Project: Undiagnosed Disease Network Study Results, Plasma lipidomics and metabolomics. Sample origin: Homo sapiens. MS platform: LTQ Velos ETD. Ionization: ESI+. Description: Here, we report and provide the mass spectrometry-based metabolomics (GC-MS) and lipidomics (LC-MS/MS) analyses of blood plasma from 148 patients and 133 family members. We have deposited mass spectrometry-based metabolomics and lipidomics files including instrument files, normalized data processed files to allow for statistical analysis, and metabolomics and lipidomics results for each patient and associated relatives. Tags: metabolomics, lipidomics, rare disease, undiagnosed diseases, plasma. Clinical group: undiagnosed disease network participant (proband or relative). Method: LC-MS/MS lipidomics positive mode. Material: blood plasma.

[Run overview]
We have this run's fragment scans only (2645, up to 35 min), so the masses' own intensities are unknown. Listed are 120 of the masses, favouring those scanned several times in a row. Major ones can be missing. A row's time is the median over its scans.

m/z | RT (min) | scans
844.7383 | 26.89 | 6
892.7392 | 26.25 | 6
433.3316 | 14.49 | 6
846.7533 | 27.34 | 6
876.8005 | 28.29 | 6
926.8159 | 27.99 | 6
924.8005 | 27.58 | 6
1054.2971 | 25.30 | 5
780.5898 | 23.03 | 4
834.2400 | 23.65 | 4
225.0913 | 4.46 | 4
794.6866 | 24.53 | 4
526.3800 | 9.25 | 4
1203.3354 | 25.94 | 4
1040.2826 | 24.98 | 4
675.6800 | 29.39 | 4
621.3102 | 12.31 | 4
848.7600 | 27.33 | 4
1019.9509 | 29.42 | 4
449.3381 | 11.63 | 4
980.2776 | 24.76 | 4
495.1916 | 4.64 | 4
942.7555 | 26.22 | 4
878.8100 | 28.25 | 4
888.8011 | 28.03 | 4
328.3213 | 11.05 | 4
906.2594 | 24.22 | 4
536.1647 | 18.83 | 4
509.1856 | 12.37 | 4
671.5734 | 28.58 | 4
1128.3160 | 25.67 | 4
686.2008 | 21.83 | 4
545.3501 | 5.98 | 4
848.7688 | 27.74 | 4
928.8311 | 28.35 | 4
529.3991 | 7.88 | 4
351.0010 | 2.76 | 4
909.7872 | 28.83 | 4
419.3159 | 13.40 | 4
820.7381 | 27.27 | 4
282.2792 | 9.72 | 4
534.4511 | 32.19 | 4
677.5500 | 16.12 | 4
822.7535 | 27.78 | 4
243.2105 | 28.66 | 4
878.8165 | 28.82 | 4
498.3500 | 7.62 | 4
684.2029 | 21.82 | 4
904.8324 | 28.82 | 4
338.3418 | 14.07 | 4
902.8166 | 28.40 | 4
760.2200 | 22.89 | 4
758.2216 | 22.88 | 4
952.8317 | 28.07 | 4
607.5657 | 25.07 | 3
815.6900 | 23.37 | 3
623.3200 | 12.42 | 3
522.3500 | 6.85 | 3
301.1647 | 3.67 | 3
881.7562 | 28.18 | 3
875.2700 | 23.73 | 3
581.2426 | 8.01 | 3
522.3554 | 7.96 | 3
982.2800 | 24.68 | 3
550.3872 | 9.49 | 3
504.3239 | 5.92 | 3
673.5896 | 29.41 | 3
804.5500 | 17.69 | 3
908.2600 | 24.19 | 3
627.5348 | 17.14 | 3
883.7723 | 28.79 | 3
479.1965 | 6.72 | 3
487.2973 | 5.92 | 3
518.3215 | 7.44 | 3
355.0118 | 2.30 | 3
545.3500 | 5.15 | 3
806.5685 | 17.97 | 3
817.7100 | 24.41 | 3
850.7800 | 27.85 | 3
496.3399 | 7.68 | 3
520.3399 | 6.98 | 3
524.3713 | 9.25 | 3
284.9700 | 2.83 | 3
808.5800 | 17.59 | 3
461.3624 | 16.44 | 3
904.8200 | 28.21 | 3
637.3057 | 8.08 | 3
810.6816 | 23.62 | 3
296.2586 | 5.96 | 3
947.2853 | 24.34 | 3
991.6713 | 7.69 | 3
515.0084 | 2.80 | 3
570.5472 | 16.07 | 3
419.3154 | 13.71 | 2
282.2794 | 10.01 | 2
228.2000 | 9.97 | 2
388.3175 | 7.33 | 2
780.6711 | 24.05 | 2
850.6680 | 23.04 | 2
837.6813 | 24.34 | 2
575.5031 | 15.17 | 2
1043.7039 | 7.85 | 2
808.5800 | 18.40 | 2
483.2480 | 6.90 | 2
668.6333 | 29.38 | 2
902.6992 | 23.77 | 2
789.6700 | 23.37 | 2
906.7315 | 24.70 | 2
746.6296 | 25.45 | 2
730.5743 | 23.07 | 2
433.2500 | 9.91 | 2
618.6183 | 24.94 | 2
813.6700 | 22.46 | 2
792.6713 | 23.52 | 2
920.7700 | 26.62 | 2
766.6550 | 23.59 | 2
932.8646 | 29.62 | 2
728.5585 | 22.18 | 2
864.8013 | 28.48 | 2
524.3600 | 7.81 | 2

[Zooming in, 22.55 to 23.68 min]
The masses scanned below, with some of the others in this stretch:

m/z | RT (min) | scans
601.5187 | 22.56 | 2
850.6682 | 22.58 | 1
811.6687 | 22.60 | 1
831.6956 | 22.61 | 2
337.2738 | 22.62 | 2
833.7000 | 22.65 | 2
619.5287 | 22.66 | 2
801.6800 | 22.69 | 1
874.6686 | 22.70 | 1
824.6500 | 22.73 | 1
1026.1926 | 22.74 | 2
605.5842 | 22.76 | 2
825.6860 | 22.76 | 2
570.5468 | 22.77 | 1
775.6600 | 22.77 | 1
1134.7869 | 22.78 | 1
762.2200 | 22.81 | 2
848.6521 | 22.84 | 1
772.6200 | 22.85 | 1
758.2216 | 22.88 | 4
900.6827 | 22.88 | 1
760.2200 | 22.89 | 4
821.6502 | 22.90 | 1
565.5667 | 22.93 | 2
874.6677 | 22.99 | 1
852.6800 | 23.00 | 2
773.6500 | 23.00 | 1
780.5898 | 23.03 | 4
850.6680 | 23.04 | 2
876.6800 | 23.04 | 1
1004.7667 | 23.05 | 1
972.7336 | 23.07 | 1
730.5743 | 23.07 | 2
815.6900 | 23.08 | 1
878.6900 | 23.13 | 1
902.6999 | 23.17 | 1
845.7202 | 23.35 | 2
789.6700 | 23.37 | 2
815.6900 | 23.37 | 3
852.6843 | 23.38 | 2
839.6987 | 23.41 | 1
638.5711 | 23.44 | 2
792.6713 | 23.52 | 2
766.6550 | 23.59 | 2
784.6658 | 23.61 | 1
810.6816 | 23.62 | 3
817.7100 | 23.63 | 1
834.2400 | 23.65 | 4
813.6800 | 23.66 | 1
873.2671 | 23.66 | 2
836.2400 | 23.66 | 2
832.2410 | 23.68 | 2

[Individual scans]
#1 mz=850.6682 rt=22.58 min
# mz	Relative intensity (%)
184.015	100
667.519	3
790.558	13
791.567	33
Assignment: Tentative composition C50H93NO7P+. This scan alone may not settle the call. Estimated probability 0.71.
Peak assignments: 184.015: C7H7NO3P+

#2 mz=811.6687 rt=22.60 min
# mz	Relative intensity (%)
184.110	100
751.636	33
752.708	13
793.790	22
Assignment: Likely the lipid SM 42:3;O2 (C47H91N2O6P, [M+H]+). Estimated probability 0.80.
Peak assignments: 184.110: C6H19NO3P+; 751.636: C46H88O5P+ (CH4N2O lost)

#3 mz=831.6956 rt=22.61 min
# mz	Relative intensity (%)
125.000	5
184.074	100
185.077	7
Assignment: Likely formula C47H95N2O7P ([M+H]+, ion C47H96N2O7P+). Estimated probability 0.85.
Peak assignments: 125.000: C2H6O4P+; 184.074: C5H15NO4P+

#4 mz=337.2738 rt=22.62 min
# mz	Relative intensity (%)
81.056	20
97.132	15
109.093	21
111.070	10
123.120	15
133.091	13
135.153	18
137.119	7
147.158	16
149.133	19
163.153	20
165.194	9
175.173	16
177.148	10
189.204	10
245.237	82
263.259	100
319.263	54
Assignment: Tentative composition C21H37O3+.

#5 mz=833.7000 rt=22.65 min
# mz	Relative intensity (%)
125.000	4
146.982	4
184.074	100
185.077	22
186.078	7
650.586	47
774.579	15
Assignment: Tentative composition C47H96N2O7P+. What was isolated is the M+2 isotope of that ion. Estimated probability 0.71.

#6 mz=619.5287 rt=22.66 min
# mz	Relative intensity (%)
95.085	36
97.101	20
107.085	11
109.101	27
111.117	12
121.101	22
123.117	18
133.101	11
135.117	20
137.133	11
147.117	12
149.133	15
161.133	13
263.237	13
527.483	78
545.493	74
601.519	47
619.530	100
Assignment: Likely formula C39H70O5 ([M+H]+, ion C39H71O5+). Estimated probability 0.85.
Peak assignments: 95.085: C7H11+; 97.101: C7H13+; 107.085: C8H11+; 109.101: C8H13+; 111.117: C8H15+; 121.101: C9H13+; 123.117: C9H15+; 133.101: C10H13+; 135.117: C10H15+; 137.133: C10H17+; 147.117: C11H15+; 149.133: C11H17+; 161.133: C12H17+; 263.237: C18H31O+; 527.483: C36H63O2+ (C3H8O3 lost); 545.493: C36H65O3+ (C3H6O2 lost); 601.519: C39H69O4+ (H2O lost); 619.530: precursor

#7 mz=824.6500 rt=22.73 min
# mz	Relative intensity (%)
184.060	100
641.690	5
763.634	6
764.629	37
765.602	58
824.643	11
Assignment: A weak lead: PC 40:2, C48H92NO8P, [M+H-H2O]+. This scan alone may not settle the call. Estimated probability 0.57.
Peak assignments: 184.060: C8H10NO4+; 763.634: C47H88O5P+ (CH3NO2 lost); 764.629: C46H87NO5P+ (C2H4O2 lost); 765.602: C45H84NO6P+•

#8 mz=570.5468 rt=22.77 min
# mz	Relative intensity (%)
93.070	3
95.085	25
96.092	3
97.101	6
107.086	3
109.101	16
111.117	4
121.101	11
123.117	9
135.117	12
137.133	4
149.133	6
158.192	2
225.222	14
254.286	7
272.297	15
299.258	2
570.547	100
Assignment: Tentative composition C35H72NO4+. This scan alone may not settle the call. Estimated probability 0.71.
Peak assignments: 93.070: C7H9+; 95.085: C7H11+; 97.101: C7H13+; 107.086: C8H11+; 109.101: C8H13+; 111.117: C8H15+; 121.101: C9H13+; 123.117: C9H15+; 135.117: C10H15+; 137.133: C10H17+; 149.133: C11H17+; 225.222: C15H29O+; 299.258: C18H35O3+; 570.547: precursor

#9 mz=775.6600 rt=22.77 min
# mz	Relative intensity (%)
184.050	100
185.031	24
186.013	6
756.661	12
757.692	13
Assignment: A weak lead: SM 39:1;O2, C44H89N2O6P, [M+H]+. What was isolated is the M+2 isotope of that ion. Estimated probability 0.62.

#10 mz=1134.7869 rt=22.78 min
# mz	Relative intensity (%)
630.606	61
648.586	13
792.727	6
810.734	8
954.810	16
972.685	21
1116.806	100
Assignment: Tentative composition C60H112NO18+. This scan alone may not settle the call.

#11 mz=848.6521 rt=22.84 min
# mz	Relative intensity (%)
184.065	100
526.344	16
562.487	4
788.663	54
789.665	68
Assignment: Tentative composition C50H91NO7P+. This scan alone may not settle the call.

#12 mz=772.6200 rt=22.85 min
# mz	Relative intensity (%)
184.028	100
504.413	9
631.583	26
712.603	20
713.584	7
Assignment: A weak lead: PC O-36:2, C44H86NO7P, [M+H]+. This scan alone may not settle the call. Estimated probability 0.62.
Peak assignments: 184.028: C8H9O3P+•; 712.603: C42H83NO5P+ (C2H4O2 lost); 713.584: C42H82O6P+ (C2H5NO lost)

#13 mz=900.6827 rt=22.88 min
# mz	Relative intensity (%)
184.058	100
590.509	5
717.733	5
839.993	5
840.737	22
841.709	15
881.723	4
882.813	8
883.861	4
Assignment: Tentative composition C54H95NO7P+. This scan alone may not settle the call.

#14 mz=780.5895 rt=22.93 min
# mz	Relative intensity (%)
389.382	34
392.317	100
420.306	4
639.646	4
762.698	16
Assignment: Composition C45H83NO7P+; not identified further. Estimated probability 0.98. Class: Glycerophospholipids. This scan alone may not settle the call.
Peak assignments: 392.317: C24H42NO3+

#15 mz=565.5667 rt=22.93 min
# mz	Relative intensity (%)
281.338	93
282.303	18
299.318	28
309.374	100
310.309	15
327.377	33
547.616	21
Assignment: Tentative composition C36H73N2O2+. This scan alone may not settle the call. Much of the strong signal is not assigned to this ion.

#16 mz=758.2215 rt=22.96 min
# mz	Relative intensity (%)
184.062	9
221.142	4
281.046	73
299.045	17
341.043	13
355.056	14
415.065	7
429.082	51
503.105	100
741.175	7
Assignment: Reads as siloxane background ion. This scan alone may not settle the call. Estimated probability 0.93.

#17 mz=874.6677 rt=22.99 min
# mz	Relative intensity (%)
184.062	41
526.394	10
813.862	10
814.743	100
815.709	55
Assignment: Tentative composition C52H93NO7P+. This scan alone may not settle the call. Much of the strong signal is not assigned to this ion.

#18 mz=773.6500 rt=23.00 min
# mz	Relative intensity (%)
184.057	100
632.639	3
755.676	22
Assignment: Tentative composition C44H90N2O6P+. This scan alone may not settle the call. Much of the strong signal is not assigned to this ion.

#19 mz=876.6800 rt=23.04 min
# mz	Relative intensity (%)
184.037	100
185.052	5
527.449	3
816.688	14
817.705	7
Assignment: Likely the lipid PC O-44:6 (C52H94NO7P, [M+H]+). This scan alone may not settle the call. Estimated probability 0.74.
Peak assignments: 184.037: C4H11NO5P+

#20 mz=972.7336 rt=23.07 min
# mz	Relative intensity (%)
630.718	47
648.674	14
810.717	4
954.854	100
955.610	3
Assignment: Tentative composition C54H102NO13+. This scan alone may not settle the call. Much of the strong signal is not assigned to this ion.

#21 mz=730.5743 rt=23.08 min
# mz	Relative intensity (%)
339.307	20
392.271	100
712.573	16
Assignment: Composition C41H81NO7P+; not identified further. Estimated probability 0.94. Class: Glycerophospholipids. This scan alone may not settle the call.

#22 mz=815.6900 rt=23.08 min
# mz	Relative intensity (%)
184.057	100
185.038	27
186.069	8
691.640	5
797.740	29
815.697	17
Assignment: Tentative composition C47H94N2O6P+. What was isolated is the M+2 isotope of that ion.

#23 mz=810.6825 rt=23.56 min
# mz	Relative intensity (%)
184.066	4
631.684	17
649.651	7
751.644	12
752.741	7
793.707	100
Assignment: Tentative composition C48H92NO8+. Much of the strong signal is not assigned to this ion.

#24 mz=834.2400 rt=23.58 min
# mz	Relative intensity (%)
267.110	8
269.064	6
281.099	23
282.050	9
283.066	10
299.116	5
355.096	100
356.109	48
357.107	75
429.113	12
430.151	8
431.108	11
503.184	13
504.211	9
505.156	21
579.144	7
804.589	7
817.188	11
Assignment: Reads as siloxane background ion. This scan alone may not settle the call. Estimated probability 0.93.

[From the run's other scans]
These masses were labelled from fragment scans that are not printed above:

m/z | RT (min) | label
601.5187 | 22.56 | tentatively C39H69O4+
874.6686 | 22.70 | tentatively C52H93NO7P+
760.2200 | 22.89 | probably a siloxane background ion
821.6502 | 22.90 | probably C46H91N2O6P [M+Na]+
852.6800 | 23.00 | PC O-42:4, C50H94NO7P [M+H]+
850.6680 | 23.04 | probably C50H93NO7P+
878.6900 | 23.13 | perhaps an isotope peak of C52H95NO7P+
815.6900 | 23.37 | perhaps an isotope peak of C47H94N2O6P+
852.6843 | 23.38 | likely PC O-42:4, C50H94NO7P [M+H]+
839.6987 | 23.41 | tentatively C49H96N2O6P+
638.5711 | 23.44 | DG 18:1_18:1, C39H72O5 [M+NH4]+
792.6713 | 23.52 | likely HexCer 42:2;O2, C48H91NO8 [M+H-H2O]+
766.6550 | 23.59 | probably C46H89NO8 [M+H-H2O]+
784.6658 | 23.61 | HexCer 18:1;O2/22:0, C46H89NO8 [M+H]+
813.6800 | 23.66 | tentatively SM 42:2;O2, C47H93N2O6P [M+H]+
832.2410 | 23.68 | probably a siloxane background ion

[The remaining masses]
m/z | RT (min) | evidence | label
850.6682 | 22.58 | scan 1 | tentatively C50H93NO7P+
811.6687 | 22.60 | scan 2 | likely SM 42:3;O2, C47H91N2O6P [M+H]+
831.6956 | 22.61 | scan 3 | probably C47H95N2O7P [M+H]+
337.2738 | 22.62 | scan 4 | tentatively C21H37O3+
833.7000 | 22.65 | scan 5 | perhaps an isotope peak of C47H96N2O7P+
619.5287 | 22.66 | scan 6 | probably C39H70O5 [M+H]+
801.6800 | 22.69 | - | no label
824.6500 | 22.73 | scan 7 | tentatively PC 40:2, C48H92NO8P [M+H-H2O]+
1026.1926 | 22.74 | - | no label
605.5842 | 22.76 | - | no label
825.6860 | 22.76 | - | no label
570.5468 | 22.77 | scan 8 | tentatively C35H72NO4+
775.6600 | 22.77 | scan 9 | perhaps an isotope peak of C44H90N2O6P+
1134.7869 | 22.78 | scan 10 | tentatively C60H112NO18+
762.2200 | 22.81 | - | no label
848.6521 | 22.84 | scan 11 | tentatively C50H91NO7P+
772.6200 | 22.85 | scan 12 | tentatively PC O-36:2, C44H86NO7P [M+H]+
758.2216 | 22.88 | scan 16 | probably a siloxane background ion
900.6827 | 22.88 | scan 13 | tentatively C54H95NO7P+
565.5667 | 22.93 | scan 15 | tentatively C36H73N2O2+ (the spectrum may be mixed)
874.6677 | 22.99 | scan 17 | tentatively C52H93NO7P+ (the spectrum may be mixed)
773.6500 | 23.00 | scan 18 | tentatively C44H90N2O6P+ (the spectrum may be mixed)
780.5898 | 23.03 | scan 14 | probably C45H83NO7P+
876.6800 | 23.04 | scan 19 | likely PC O-44:6, C52H94NO7P [M+H]+
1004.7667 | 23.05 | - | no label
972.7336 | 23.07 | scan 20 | tentatively C54H102NO13+ (the spectrum may be mixed)
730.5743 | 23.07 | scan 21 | probably C41H81NO7P+
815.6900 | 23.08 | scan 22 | perhaps an isotope peak of C47H94N2O6P+
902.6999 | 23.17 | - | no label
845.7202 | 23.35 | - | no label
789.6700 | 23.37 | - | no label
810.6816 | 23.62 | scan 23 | tentatively C48H92NO8+ (the spectrum may be mixed)
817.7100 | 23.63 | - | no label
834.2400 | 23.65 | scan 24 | probably a siloxane background ion
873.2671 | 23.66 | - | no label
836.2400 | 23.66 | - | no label